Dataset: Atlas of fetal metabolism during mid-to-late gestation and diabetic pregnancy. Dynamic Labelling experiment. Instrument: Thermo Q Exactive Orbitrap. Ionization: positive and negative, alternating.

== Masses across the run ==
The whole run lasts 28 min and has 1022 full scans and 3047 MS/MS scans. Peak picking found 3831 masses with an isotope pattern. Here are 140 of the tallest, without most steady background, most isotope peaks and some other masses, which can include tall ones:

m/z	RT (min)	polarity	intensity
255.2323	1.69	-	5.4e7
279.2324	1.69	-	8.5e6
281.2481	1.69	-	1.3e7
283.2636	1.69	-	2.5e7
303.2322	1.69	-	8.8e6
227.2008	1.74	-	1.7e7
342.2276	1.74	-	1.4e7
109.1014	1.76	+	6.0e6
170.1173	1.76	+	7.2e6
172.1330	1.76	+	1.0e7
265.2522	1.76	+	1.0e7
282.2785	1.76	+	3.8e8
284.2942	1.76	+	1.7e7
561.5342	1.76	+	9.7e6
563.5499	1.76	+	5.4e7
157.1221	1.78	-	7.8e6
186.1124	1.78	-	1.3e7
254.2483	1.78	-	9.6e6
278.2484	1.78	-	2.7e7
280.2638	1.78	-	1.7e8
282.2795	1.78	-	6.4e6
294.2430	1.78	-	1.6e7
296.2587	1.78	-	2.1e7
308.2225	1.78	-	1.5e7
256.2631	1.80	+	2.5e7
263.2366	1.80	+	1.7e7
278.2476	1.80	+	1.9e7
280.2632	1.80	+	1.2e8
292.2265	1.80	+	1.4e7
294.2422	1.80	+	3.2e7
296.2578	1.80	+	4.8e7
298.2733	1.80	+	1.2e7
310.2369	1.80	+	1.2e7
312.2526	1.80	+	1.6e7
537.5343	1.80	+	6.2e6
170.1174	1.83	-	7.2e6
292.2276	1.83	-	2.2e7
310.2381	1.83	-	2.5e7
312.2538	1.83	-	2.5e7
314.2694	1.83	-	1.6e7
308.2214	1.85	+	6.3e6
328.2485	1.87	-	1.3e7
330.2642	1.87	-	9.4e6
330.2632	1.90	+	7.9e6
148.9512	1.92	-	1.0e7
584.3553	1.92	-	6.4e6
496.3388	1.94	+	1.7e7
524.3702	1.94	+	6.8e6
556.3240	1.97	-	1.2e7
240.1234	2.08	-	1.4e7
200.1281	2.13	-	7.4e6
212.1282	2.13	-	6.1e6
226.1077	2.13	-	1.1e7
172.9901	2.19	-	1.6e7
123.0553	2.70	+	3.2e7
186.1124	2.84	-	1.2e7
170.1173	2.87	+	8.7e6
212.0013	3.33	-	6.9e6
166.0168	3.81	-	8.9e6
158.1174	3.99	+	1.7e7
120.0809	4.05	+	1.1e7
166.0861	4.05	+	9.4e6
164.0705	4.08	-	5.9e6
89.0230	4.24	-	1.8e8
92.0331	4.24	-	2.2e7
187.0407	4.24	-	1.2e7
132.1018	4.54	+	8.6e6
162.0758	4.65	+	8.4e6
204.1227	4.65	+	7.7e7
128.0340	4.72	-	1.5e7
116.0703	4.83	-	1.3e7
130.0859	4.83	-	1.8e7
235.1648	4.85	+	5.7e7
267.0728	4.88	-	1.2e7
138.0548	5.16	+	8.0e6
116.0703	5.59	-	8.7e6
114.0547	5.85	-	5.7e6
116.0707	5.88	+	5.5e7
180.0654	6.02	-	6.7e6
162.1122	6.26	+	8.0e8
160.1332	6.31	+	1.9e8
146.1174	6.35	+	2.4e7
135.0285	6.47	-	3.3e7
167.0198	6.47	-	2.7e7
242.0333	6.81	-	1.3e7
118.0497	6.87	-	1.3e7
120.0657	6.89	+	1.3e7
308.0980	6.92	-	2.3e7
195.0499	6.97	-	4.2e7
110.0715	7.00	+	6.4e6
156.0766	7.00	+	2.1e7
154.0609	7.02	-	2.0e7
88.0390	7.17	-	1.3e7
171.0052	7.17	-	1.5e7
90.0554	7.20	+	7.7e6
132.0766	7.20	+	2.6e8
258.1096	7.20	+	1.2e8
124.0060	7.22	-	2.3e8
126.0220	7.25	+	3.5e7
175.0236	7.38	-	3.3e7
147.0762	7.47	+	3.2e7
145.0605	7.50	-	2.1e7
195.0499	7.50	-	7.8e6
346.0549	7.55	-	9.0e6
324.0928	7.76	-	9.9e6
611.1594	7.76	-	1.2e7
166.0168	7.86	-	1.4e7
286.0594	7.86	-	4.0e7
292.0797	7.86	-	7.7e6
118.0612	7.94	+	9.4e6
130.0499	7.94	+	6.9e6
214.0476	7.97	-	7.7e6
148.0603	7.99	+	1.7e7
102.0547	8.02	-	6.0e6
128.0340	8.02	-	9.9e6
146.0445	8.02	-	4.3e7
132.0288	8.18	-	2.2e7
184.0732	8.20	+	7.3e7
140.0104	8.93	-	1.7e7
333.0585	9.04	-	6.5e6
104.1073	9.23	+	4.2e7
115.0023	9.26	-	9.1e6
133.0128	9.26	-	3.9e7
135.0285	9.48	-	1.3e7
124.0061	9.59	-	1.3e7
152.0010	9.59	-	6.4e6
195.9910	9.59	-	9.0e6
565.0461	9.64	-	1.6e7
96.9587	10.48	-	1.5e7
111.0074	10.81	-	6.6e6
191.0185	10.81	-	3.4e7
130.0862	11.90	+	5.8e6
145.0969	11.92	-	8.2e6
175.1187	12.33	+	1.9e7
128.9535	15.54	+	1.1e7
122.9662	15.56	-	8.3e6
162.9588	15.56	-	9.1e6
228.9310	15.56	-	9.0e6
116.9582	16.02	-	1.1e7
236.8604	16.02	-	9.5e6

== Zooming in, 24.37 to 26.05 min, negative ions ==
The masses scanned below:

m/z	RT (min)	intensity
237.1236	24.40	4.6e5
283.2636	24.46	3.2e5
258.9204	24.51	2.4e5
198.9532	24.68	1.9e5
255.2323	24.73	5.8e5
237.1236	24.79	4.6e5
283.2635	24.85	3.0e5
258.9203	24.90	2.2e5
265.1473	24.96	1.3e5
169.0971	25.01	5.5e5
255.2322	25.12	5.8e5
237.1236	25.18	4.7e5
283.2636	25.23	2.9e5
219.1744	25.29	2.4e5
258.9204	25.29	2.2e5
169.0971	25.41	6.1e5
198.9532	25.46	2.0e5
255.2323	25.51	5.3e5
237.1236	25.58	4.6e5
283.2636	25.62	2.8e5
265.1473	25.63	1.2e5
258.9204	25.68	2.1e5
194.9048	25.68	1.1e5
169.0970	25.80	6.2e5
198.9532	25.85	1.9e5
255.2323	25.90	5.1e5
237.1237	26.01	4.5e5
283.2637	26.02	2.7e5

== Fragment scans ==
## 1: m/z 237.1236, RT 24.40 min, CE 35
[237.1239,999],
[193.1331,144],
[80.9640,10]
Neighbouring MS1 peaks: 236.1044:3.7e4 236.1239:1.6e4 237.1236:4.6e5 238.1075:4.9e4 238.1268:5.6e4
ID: Ion formula C12H17N2O3-; adduct and structure open. This scan alone may not settle the call.

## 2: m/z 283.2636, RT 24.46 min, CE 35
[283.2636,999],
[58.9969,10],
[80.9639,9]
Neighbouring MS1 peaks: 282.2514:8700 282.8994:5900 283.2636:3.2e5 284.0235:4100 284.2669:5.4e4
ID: Ion formula C18H35O2-; adduct and structure open. This scan alone may not settle the call.

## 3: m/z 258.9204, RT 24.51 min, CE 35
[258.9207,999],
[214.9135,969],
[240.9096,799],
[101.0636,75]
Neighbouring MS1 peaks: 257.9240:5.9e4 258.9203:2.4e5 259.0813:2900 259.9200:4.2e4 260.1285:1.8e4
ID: Reads as inorganic or metal-containing ion. This scan alone may not settle the call. Estimated probability 0.78.

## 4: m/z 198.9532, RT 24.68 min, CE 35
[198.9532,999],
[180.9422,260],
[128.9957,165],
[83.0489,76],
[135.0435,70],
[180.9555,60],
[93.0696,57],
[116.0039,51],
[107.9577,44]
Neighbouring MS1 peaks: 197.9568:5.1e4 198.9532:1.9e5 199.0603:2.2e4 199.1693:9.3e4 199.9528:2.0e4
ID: Reads as inorganic or metal-containing ion. Estimated probability 0.80.

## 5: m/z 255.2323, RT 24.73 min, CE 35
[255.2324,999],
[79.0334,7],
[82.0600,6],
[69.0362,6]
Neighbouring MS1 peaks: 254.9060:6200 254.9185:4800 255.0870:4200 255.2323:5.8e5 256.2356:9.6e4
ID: Ion formula C16H31O2-; adduct and structure open.

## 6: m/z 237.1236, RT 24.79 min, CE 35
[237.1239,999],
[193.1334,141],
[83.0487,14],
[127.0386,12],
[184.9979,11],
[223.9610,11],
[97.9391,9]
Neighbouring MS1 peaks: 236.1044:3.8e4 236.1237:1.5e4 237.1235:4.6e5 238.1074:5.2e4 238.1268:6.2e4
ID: Ion formula C12H17N2O3-; adduct and structure open. This scan alone may not settle the call.

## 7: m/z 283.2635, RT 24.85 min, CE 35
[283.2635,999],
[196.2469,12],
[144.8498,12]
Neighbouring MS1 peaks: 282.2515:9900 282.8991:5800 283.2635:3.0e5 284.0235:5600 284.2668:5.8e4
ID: Ion formula C18H35O2-; adduct and structure open. This scan alone may not settle the call.

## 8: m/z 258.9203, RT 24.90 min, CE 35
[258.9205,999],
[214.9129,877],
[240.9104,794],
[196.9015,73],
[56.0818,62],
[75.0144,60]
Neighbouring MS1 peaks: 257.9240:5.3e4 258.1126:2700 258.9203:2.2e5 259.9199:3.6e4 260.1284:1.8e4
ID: Reads as inorganic or metal-containing ion. Estimated probability 0.65.

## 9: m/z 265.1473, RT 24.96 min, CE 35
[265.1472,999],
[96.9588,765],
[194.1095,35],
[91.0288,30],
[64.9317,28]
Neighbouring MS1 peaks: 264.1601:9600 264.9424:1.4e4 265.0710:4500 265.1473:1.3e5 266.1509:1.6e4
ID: C12H25O4S-; most likely C12H26O4S as [M-H]-. No structure assigned.

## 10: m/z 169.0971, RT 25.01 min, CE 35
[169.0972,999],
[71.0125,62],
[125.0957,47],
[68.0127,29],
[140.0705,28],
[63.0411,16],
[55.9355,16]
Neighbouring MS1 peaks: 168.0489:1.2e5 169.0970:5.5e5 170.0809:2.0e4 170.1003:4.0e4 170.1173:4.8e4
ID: Ion formula C8H13N2O2-; adduct and structure open. This scan alone may not settle the call.

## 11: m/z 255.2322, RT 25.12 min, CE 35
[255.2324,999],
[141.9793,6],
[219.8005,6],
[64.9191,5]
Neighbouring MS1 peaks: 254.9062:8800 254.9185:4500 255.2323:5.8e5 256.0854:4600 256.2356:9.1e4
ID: Ion formula probably C16H31O2-.

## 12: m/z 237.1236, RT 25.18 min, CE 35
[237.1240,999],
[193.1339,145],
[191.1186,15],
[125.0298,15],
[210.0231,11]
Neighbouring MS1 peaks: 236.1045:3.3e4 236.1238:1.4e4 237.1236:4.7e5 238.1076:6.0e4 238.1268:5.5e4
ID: Ion formula probably C12H17N2O3-. Estimated probability 0.84.
Fragment ions: 191.1186 = C11H15N2O- (loss of CH2O2); 193.1339 = C11H17N2O- (loss of CO2); 237.1240 = C12H17N2O3- precursor

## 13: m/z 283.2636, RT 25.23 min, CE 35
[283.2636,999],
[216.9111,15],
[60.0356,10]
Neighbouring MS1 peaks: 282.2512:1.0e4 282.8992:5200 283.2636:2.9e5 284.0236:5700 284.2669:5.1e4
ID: Ion formula probably C18H35O2-. This scan alone may not settle the call.

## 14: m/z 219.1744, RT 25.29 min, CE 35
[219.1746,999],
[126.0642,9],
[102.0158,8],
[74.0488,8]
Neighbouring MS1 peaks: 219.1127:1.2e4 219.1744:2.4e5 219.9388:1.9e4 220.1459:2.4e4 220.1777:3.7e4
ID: Ion formula probably C15H23O-.

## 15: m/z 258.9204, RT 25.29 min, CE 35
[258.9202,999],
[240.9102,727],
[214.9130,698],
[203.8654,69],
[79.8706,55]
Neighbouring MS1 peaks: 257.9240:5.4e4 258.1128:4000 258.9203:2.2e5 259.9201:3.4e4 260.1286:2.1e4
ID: Reads as inorganic or metal-containing ion. Estimated probability 0.65.

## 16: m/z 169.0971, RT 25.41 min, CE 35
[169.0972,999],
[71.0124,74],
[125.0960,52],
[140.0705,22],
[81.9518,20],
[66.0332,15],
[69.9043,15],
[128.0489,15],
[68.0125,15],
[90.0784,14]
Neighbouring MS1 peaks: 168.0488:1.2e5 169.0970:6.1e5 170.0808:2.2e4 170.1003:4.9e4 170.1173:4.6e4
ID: Ion formula probably C8H13N2O2-. This spectrum alone may not be enough to confirm it.

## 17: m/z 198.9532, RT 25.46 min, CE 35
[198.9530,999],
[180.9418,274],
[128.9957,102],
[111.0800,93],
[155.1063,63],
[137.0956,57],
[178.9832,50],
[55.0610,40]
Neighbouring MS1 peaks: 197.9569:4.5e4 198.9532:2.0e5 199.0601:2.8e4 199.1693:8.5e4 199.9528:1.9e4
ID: Reads as inorganic or metal-containing ion. This scan alone may not settle the call. Estimated probability 0.78.

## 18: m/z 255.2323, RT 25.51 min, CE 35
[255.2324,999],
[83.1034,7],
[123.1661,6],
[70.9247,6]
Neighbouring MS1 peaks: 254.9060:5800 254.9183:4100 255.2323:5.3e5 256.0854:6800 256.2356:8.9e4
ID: Ion formula C16H31O2-; adduct and structure open.

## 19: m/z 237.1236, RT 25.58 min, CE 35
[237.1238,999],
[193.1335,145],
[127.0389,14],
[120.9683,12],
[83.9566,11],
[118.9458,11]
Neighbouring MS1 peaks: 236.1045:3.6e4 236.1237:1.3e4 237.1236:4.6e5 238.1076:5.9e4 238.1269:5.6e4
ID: Ion formula probably C12H17N2O3-. This scan alone may not settle the call.

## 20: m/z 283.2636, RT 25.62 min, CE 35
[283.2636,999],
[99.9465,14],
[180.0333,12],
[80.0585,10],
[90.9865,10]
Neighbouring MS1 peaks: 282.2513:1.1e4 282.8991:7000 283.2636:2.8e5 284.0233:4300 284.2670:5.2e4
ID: Ion formula C18H35O2-; adduct and structure open.

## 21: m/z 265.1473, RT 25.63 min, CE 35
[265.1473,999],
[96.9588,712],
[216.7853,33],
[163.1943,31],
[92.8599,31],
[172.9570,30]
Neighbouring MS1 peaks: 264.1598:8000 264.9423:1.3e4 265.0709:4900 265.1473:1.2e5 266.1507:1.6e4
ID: C12H25O4S-; most likely C12H26O4S as [M-H]-. No structure assigned.

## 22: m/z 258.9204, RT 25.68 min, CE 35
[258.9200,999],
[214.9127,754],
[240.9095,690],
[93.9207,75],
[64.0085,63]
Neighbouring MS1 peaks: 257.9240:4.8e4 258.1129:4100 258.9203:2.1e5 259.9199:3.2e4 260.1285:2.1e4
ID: Reads as inorganic or metal-containing ion. Estimated probability 0.65.

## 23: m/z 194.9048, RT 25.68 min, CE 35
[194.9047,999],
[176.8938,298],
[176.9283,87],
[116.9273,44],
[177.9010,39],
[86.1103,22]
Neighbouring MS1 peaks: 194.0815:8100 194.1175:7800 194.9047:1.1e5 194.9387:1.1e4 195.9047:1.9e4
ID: Reads as inorganic or metal-containing ion. Estimated probability 0.80.

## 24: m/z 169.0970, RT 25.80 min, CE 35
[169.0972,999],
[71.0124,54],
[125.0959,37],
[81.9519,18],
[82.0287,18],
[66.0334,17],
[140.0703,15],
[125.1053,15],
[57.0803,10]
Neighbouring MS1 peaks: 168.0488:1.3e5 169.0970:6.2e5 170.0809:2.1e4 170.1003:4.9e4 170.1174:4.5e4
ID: Ion formula C8H13N2O2-; adduct and structure open. This scan alone may not settle the call.

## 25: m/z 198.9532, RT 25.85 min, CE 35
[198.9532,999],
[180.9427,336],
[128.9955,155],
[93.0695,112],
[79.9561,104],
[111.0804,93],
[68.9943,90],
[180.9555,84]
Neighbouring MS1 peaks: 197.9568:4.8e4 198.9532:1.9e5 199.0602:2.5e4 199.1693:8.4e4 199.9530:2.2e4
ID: Reads as inorganic or metal-containing ion. This scan alone may not settle the call. Estimated probability 0.78.

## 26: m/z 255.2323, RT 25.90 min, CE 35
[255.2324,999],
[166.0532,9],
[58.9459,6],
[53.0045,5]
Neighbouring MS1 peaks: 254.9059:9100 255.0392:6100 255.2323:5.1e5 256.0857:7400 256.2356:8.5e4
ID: Ion formula C16H31O2-; adduct and structure open.

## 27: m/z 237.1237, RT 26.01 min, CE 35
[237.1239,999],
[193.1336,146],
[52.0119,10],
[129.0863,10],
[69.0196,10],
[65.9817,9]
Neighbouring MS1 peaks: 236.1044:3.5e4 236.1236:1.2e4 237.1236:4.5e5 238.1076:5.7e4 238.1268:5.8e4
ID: Ion formula probably C12H17N2O3-. This scan alone may not settle the call.

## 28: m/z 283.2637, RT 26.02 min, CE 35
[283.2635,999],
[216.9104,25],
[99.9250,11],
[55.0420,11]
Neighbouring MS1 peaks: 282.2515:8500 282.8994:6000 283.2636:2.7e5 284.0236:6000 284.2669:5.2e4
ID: Ion formula C18H35O2-; adduct and structure open.

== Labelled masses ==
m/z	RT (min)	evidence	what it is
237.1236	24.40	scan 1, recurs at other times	probably C12H17N2O3- (perhaps background, or a peak's tail)
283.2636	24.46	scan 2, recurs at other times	probably C18H35O2- (perhaps background, or a peak's tail)
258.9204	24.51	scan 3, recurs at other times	probably an inorganic or metal-containing ion (perhaps background, or a peak's tail)
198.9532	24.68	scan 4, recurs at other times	probably an inorganic or metal-containing ion (perhaps background, or a peak's tail)
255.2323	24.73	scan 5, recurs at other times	probably C16H31O2- (perhaps background, or a peak's tail)
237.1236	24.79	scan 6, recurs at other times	probably C12H17N2O3- (perhaps background, or a peak's tail)
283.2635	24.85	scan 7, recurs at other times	probably C18H35O2- (perhaps background, or a peak's tail)
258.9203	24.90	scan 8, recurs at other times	probably an inorganic or metal-containing ion (perhaps background, or a peak's tail)
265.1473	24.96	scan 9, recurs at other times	probably C12H26O4S [M-H]- (perhaps background, or a peak's tail)
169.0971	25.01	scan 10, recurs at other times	probably C8H13N2O2- (perhaps background, or a peak's tail)
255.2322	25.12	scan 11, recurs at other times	tentatively C16H31O2- (perhaps background, or a peak's tail)
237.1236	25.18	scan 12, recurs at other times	tentatively C12H17N2O3- (perhaps background, or a peak's tail)
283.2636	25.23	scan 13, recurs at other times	tentatively C18H35O2- (perhaps background, or a peak's tail)
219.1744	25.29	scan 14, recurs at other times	tentatively C15H23O- (perhaps background, or a peak's tail)
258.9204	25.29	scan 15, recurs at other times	probably an inorganic or metal-containing ion (perhaps background, or a peak's tail)
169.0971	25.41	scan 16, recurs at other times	tentatively C8H13N2O2- (perhaps background, or a peak's tail)
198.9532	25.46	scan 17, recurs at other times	probably an inorganic or metal-containing ion (perhaps background, or a peak's tail)
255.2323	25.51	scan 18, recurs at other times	probably C16H31O2- (perhaps background, or a peak's tail)
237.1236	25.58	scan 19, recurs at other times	tentatively C12H17N2O3- (perhaps background, or a peak's tail)
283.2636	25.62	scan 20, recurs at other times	probably C18H35O2- (perhaps background, or a peak's tail)
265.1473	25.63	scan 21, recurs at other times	probably C12H26O4S [M-H]- (perhaps background, or a peak's tail)
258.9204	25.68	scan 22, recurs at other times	probably an inorganic or metal-containing ion (perhaps background, or a peak's tail)
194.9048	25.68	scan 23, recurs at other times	probably an inorganic or metal-containing ion (perhaps background, or a peak's tail)
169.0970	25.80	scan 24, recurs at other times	probably C8H13N2O2- (perhaps background, or a peak's tail)
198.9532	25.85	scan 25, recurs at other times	probably an inorganic or metal-containing ion (perhaps background, or a peak's tail)
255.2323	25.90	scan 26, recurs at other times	probably C16H31O2- (perhaps background, or a peak's tail)
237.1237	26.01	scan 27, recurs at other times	tentatively C12H17N2O3- (perhaps background, or a peak's tail)
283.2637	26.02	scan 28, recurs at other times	probably C18H35O2- (perhaps background, or a peak's tail)